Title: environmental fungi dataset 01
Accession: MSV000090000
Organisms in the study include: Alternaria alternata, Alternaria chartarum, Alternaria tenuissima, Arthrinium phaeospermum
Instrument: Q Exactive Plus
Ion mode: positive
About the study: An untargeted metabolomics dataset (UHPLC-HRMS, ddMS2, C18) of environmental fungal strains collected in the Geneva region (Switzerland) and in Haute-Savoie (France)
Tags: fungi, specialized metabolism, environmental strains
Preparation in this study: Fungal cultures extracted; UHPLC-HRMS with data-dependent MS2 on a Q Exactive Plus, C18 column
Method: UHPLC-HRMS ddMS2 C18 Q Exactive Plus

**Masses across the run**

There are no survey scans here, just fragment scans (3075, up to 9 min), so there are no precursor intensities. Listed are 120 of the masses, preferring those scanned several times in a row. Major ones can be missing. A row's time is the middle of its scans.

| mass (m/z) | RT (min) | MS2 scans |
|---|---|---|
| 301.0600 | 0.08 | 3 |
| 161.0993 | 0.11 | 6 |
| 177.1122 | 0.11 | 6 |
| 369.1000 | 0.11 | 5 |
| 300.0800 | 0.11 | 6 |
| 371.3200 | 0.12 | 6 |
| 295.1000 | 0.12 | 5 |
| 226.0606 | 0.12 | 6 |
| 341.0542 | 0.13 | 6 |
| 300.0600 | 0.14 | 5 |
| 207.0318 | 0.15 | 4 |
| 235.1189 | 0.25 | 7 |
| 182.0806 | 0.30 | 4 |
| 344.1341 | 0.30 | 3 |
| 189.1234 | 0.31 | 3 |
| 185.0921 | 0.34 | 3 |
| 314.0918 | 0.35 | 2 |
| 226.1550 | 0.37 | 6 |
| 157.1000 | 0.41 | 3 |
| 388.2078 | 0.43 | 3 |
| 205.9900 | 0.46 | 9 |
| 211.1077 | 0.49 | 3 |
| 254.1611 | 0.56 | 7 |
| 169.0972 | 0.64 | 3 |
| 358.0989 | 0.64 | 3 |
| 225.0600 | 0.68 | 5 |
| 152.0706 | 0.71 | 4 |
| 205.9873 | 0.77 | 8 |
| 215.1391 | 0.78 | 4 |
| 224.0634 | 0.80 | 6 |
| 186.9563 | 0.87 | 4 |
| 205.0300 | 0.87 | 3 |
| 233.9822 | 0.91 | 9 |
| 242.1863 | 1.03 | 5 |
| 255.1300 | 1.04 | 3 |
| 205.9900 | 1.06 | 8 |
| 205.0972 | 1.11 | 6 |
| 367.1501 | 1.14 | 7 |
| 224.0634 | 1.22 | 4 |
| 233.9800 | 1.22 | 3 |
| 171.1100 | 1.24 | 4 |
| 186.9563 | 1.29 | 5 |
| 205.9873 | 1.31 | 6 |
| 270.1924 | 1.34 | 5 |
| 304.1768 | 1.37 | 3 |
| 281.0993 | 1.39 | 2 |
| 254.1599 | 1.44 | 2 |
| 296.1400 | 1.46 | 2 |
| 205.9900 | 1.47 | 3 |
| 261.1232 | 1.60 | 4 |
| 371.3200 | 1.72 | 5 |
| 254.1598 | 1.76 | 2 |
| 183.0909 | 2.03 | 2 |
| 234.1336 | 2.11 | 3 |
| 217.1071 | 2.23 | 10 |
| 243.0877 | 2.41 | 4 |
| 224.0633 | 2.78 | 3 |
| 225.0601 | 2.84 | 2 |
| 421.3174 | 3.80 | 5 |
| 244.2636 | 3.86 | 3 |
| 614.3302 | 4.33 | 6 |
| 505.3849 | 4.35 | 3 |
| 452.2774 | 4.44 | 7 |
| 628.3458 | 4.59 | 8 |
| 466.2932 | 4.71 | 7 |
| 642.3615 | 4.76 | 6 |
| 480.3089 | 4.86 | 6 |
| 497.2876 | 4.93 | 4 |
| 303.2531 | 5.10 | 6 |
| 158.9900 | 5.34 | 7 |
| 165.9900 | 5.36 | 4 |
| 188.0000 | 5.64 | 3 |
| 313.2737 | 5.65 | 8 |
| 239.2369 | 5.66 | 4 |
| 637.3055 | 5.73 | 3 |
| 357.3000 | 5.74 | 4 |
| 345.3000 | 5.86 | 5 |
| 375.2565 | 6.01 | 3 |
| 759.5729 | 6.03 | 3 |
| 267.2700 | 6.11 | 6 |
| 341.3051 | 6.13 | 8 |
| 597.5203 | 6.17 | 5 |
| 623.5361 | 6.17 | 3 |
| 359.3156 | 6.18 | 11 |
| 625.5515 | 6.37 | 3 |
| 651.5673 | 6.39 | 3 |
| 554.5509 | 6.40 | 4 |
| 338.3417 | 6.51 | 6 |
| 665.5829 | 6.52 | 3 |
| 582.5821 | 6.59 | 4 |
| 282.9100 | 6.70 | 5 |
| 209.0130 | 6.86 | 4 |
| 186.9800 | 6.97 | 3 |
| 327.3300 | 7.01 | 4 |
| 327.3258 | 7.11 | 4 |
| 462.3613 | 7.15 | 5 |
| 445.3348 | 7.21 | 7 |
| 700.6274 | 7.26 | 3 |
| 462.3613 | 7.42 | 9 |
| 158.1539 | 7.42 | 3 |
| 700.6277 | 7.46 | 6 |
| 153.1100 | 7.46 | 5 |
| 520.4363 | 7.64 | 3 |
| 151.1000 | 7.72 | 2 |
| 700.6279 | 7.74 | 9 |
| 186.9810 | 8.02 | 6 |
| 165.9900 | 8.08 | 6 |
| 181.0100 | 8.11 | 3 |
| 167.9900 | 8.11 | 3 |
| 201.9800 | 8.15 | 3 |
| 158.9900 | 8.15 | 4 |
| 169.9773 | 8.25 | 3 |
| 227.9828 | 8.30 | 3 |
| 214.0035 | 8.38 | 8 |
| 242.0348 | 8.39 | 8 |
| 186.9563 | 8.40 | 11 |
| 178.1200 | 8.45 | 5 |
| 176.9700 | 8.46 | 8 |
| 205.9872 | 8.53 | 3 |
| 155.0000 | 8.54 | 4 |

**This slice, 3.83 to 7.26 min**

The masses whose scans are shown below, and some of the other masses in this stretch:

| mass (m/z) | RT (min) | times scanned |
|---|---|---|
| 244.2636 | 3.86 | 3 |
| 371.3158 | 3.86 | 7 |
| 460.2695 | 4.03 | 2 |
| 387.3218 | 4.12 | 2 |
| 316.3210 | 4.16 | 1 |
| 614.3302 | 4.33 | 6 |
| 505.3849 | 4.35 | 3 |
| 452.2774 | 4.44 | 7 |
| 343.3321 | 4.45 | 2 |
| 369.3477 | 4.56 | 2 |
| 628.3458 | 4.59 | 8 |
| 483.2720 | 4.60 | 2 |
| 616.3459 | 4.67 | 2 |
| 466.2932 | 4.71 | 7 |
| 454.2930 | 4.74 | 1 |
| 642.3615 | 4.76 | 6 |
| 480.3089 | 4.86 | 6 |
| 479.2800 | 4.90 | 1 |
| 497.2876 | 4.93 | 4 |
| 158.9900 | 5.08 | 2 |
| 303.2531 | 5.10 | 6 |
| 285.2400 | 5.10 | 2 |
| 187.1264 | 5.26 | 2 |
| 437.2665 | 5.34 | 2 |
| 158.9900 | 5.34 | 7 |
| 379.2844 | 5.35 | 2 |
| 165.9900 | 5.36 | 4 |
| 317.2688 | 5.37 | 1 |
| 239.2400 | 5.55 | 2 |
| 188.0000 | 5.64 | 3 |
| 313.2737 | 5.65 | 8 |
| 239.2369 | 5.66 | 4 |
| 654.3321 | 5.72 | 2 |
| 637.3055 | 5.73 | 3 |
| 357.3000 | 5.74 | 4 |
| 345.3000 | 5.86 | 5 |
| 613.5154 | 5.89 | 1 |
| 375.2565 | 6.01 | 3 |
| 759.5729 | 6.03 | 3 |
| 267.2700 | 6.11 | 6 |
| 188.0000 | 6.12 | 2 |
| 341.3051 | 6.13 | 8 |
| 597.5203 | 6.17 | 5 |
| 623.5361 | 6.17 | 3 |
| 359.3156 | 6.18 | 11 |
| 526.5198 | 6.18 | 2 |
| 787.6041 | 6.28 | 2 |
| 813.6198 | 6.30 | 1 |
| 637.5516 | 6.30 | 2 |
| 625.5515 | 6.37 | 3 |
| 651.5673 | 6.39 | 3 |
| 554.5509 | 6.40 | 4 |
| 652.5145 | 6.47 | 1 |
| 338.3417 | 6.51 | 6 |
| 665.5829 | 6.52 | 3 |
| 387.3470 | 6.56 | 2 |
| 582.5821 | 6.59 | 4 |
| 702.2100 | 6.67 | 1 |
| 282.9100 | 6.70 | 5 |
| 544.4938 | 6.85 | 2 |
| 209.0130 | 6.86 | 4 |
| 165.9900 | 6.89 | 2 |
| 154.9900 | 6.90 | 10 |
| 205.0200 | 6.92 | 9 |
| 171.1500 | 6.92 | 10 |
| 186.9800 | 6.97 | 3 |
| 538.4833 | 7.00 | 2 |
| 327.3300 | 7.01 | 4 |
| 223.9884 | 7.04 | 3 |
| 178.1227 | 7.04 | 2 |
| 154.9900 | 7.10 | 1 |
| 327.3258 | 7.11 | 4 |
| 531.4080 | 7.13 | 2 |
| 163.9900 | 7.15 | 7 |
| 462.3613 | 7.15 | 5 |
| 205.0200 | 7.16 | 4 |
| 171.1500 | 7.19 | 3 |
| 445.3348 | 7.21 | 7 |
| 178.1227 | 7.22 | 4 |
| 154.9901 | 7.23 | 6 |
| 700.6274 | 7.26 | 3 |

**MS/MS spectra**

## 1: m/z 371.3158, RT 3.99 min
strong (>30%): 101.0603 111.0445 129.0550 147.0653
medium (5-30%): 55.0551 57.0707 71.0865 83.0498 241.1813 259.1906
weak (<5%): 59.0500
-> Level 2: Di(2-ethylhexyl) adipate | C22H42O4 | [M+H]+ | C(CCCC(=O)OCC(CC)CCCC)C(=O)OCC(CC)CCCC Regioisomers cannot be ruled out by MS2. (Lipids and lipid-like molecules / Fatty Acyls).
Fragment ions: m/z 55.0551 C4H7+; m/z 57.0707 C4H9+ (piece *CCCC); m/z 59.0500 C3H7O+; m/z 71.0865 C5H11+; m/z 83.0498 C5H7O+; m/z 101.0603 C5H9O2+; m/z 111.0445 C6H7O2+; m/z 129.0550 C6H9O3+; m/z 147.0653 C6H11O4+; m/z 259.1906 C14H27O4+ (piece *OC(=O)CCCCC(=O)OCC(CC)CCCC)

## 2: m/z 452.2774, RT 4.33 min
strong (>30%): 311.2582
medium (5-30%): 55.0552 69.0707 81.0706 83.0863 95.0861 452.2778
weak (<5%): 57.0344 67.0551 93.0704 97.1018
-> Fragments are those of a lysophosphatidylethanolamine. Mass fits LPE 16:1, C21H42NO7P, as [M+H]+.
Fragment ions: m/z 55.0552 C4H7+; m/z 57.0344 C3H5O+; m/z 67.0551 C5H7+; m/z 69.0707 C5H9+; m/z 81.0706 C6H9+; m/z 83.0863 C6H11+; m/z 93.0704 C7H9+; m/z 95.0861 C7H11+; m/z 97.1018 C7H13+; m/z 311.2582 C19H35O3+; m/z 452.2778 precursor

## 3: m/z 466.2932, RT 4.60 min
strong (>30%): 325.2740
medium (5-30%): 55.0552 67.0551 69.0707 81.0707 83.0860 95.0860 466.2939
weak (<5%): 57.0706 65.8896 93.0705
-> Lipid: LPE 17:1 (C22H44NO7P, [M+H]+).
Fragment ions: m/z 55.0552 C4H7+; m/z 57.0706 C4H9+; m/z 67.0551 C5H7+; m/z 69.0707 C5H9+; m/z 81.0707 C6H9+; m/z 83.0860 C6H11+; m/z 93.0705 C7H9+; m/z 95.0860 C7H11+; m/z 325.2740 C20H37O3+; m/z 466.2939 precursor

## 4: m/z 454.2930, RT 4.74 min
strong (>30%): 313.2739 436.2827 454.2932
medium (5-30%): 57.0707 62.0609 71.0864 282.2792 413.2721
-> LPE 16:0, C21H44NO7P, [M+H]+; lysophosphatidylethanolamine by its class-specific fragments. The spectrum gives chain length, not branching or attachment site.
Fragment ions: m/z 57.0707 C4H9+; m/z 62.0609 C2H8NO+; m/z 71.0864 C5H11+; m/z 282.2792 C18H36NO+; m/z 313.2739 C19H37O3+; m/z 436.2827 C21H43NO6P+ loss of H2O; m/z 454.2932 precursor

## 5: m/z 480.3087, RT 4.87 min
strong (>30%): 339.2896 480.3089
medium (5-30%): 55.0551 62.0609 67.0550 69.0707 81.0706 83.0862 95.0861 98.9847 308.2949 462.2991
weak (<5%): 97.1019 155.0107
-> Level 3: LPE 18:1 | C23H46NO7P | [M+H]+.
Fragment ions: m/z 55.0551 C4H7+; m/z 62.0609 C2H8NO+; m/z 67.0550 C5H7+; m/z 69.0707 C5H9+; m/z 81.0706 C6H9+; m/z 83.0862 C6H11+; m/z 95.0861 C7H11+; m/z 97.1019 C7H13+; m/z 98.9847 H4O4P+; m/z 155.0107 C3H8O5P+; m/z 308.2949 C20H38NO+; m/z 339.2896 C21H39O3+; m/z 462.2991 C23H45NO6P+ loss of H2O; m/z 480.3089 precursor

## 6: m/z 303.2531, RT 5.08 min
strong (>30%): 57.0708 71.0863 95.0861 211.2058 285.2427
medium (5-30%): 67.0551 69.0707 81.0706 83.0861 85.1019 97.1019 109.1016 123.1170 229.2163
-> MG 14:0, C17H34O4, [M+H]+ (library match). The spectrum gives chain length, not branching or attachment site. (monoacylglycerol).
Fragment ions: m/z 57.0708 C4H9+; m/z 67.0551 C5H7+; m/z 69.0707 C5H9+; m/z 71.0863 C5H11+; m/z 81.0706 C6H9+; m/z 83.0861 C6H11+; m/z 85.1019 C6H13+; m/z 95.0861 C7H11+; m/z 97.1019 C7H13+; m/z 109.1016 C8H13+; m/z 123.1170 C9H15+; m/z 211.2058 C14H27O+ loss of C3H8O3; m/z 229.2163 C14H29O2+ loss of C3H6O2; m/z 285.2427 C17H33O3+ loss of H2O

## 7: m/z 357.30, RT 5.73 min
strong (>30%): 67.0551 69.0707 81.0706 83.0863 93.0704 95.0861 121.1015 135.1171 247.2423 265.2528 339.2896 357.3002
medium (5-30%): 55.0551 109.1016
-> Lipid MG 18:1 (C21H40O4, [M+H]+), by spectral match.
Fragment ions: m/z 55.0551 C4H7+; m/z 67.0551 C5H7+; m/z 69.0707 C5H9+; m/z 81.0706 C6H9+; m/z 83.0863 C6H11+; m/z 93.0704 C7H9+; m/z 95.0861 C7H11+; m/z 109.1016 C8H13+; m/z 121.1015 C9H13+; m/z 135.1171 C10H15+; m/z 247.2423 C18H31+; m/z 265.2528 C18H33O+ loss of C3H8O3; m/z 339.2896 C21H39O3+ loss of H2O; m/z 357.3002 precursor

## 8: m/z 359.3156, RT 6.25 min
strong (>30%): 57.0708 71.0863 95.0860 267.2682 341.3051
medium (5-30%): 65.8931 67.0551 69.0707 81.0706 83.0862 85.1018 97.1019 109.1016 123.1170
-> MG 18:0, C21H42O4, [M+H]+ (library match). The spectrum gives chain length, not branching or attachment site.
Fragment ions: m/z 57.0708 C4H9+; m/z 67.0551 C5H7+; m/z 69.0707 C5H9+; m/z 71.0863 C5H11+; m/z 81.0706 C6H9+; m/z 83.0862 C6H11+; m/z 85.1018 C6H13+; m/z 95.0860 C7H11+; m/z 97.1019 C7H13+; m/z 109.1016 C8H13+; m/z 123.1170 C9H15+; m/z 267.2682 C18H35O+ loss of C3H8O3; m/z 341.3051 C21H41O3+ loss of H2O

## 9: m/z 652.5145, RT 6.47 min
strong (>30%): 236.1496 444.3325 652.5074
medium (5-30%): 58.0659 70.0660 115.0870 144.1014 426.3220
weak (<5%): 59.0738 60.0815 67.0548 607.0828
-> DGTS or DGTA betaine lipid; DGTS 28:2; C38H69NO7; [M+H]+. Only the total of carbons and double bonds is known.
Fragment ions: m/z 58.0659 C3H8N+; m/z 67.0548 C5H7+; m/z 70.0660 C4H8N+; m/z 144.1014 C7H14NO2+; m/z 236.1496 C10H22NO5+; m/z 426.3220 C24H44NO5+; m/z 444.3325 C24H46NO6+

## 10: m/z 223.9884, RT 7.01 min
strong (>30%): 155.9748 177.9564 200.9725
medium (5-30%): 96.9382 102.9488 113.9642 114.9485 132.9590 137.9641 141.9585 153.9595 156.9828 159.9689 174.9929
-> Likely inorganic or metal-containing ion.

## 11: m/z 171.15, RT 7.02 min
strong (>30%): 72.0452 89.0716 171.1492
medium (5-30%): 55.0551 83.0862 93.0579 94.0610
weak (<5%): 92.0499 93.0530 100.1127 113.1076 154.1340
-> Formula: undetermined. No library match.

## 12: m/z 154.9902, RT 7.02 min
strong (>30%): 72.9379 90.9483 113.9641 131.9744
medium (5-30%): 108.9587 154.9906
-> Likely inorganic or metal-containing ion.

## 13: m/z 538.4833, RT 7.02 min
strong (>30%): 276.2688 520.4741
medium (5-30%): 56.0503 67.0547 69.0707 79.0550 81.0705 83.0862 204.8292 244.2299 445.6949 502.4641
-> Formula: undetermined. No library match.

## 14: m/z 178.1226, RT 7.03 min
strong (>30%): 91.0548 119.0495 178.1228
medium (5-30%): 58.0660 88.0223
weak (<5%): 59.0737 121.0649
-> Formula: undetermined. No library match.

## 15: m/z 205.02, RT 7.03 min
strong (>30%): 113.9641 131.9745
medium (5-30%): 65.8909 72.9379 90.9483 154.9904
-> Likely inorganic or metal-containing ion.

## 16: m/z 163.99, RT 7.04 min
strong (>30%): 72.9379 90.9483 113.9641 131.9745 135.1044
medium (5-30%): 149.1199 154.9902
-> Likely inorganic or metal-containing ion.

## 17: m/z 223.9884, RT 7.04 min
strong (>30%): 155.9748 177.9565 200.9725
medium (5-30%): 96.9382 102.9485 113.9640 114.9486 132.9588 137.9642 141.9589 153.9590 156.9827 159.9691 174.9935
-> Likely inorganic or metal-containing ion.

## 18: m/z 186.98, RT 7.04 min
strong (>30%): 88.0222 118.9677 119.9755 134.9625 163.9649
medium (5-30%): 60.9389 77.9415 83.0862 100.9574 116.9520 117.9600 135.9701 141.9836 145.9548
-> Likely inorganic or metal-containing ion.

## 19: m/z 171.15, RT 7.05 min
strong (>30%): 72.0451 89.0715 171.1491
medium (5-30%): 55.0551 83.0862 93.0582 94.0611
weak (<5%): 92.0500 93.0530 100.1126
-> Formula: undetermined. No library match.

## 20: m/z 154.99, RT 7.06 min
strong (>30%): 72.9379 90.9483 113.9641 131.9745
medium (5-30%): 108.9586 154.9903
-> Likely inorganic or metal-containing ion.

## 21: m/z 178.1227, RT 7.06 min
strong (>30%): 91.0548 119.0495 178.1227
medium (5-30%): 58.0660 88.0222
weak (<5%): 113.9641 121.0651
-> Formula: undetermined. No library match.

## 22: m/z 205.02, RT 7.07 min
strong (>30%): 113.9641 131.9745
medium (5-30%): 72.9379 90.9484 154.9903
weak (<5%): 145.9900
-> Likely inorganic or metal-containing ion.

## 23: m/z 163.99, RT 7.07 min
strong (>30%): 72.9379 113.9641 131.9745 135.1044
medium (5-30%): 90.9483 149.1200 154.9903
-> Likely inorganic or metal-containing ion.

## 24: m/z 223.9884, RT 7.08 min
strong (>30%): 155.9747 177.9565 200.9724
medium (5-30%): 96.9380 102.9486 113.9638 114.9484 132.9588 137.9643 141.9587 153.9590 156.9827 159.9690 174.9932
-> Likely inorganic or metal-containing ion.

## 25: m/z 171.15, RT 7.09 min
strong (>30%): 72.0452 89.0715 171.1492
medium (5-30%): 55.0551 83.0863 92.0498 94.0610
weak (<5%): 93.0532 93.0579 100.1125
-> Formula: undetermined. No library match.

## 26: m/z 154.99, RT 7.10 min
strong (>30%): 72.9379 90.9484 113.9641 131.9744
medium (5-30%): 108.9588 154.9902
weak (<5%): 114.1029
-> Likely inorganic or metal-containing ion.

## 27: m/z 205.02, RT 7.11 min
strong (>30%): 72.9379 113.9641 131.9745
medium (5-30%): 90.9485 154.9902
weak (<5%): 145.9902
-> Likely inorganic or metal-containing ion.

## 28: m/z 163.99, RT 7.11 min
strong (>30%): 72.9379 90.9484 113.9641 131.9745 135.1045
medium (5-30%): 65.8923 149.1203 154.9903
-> Likely inorganic or metal-containing ion.

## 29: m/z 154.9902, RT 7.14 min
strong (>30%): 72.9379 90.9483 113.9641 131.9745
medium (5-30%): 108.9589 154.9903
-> Likely inorganic or metal-containing ion.

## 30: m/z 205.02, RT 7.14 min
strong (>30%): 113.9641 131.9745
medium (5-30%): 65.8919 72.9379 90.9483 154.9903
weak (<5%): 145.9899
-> Likely inorganic or metal-containing ion.

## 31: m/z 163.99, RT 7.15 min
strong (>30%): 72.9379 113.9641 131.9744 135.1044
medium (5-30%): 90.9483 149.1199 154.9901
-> Likely inorganic or metal-containing ion.

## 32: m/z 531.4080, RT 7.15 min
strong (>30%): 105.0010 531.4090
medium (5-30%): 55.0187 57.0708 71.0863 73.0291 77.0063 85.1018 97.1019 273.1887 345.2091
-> Formula: undetermined. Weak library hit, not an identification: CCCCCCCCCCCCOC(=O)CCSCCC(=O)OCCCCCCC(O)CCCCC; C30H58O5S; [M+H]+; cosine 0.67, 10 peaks.

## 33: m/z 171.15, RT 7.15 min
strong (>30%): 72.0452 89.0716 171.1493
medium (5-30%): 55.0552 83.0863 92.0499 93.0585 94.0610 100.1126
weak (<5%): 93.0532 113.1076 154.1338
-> Formula: undetermined. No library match.

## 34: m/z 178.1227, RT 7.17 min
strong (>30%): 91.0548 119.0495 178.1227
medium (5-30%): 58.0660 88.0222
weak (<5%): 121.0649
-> Formula: undetermined. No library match.

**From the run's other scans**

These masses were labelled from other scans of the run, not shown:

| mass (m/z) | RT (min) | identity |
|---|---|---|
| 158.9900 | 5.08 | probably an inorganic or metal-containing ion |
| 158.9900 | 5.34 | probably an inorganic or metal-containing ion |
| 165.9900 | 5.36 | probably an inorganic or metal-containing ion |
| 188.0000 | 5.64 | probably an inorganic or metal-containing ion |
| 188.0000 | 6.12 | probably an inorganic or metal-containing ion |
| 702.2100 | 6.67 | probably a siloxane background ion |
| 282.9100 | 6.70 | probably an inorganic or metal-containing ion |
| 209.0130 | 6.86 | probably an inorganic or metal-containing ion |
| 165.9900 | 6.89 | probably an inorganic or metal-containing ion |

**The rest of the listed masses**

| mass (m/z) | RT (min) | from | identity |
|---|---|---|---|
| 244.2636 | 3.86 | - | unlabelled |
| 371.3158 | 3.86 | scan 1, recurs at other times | putatively Di(2-ethylhexyl) adipate, C22H42O4 [M+H]+, usually a lab contaminant (perhaps background, or a peak's tail) |
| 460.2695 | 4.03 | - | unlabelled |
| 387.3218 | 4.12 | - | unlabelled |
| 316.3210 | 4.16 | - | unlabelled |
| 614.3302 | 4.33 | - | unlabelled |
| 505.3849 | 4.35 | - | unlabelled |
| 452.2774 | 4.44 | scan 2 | LPE 16:1, C21H42NO7P [M+H]+ |
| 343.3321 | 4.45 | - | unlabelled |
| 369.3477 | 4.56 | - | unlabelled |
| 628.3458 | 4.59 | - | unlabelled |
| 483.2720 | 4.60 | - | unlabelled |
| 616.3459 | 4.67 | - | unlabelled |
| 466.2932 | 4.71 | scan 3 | LPE 17:1, C22H44NO7P [M+H]+ |
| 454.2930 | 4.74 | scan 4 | LPE 16:0, C21H44NO7P [M+H]+ |
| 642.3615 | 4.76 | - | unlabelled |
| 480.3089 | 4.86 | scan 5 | LPE 18:1, C23H46NO7P [M+H]+ |
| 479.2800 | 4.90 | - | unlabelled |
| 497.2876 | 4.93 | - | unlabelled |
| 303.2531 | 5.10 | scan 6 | putatively MG 14:0, C17H34O4 [M+H]+ |
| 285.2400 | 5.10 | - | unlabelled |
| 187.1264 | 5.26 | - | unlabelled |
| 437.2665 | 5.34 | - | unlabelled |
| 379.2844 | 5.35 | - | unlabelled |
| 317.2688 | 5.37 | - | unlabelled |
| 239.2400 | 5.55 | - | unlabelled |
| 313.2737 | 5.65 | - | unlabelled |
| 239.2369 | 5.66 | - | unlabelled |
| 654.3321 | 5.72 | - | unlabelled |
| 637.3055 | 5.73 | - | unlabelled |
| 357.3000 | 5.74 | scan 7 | putatively MG 18:1, C21H40O4 [M+H]+ |
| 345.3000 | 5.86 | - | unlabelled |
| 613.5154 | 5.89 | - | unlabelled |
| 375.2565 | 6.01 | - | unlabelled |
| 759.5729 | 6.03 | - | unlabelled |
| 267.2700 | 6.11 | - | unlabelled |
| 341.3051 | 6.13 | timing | probably [M+H-H2O]+ of the molecule that gives 359.3156 (putatively MG 18:0) |
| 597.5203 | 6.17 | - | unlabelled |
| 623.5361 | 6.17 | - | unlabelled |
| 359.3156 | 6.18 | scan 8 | putatively MG 18:0, C21H42O4 [M+H]+ |
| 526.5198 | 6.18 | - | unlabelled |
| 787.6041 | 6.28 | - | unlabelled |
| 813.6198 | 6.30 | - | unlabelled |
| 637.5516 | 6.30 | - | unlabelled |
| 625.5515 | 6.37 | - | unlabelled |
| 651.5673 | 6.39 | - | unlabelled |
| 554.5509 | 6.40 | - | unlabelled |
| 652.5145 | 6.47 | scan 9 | DGTS 28:2, C38H69NO7 [M+H]+ |
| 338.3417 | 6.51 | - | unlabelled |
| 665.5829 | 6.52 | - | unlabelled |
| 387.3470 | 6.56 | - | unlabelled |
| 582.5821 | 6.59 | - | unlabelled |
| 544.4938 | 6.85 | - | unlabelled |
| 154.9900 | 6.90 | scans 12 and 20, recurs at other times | probably an inorganic or metal-containing ion (perhaps background, or a peak's tail) |
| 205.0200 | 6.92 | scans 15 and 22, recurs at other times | probably an inorganic or metal-containing ion (perhaps background, or a peak's tail) |
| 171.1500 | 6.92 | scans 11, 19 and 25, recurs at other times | unlabelled (perhaps background, or a peak's tail) |
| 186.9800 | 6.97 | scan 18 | probably an inorganic or metal-containing ion |
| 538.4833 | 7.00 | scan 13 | unlabelled |
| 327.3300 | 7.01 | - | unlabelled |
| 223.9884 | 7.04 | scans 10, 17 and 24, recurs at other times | probably an inorganic or metal-containing ion (perhaps background, or a peak's tail) |
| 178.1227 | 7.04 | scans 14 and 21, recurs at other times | unlabelled (perhaps background, or a peak's tail) |
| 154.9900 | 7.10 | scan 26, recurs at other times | probably an inorganic or metal-containing ion (perhaps background, or a peak's tail) |
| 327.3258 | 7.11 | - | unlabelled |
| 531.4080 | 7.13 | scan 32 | unlabelled |
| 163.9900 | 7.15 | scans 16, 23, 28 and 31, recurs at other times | probably an inorganic or metal-containing ion (perhaps background, or a peak's tail) |
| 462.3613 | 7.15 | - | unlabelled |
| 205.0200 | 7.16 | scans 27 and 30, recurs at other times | probably an inorganic or metal-containing ion (perhaps background, or a peak's tail) |
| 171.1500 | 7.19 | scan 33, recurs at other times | unlabelled (perhaps background, or a peak's tail) |
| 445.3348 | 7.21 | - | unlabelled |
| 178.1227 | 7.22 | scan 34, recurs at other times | unlabelled (perhaps background, or a peak's tail) |
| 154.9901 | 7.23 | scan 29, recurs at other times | probably an inorganic or metal-containing ion (perhaps background, or a peak's tail) |
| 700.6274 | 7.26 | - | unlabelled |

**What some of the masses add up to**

- At 6.18 min, 2 masses probably come from one molecule, putatively MG 18:0 (C21H42O4): 359.3156 [M+H]+ and 341.3051 [M+H-H2O]+.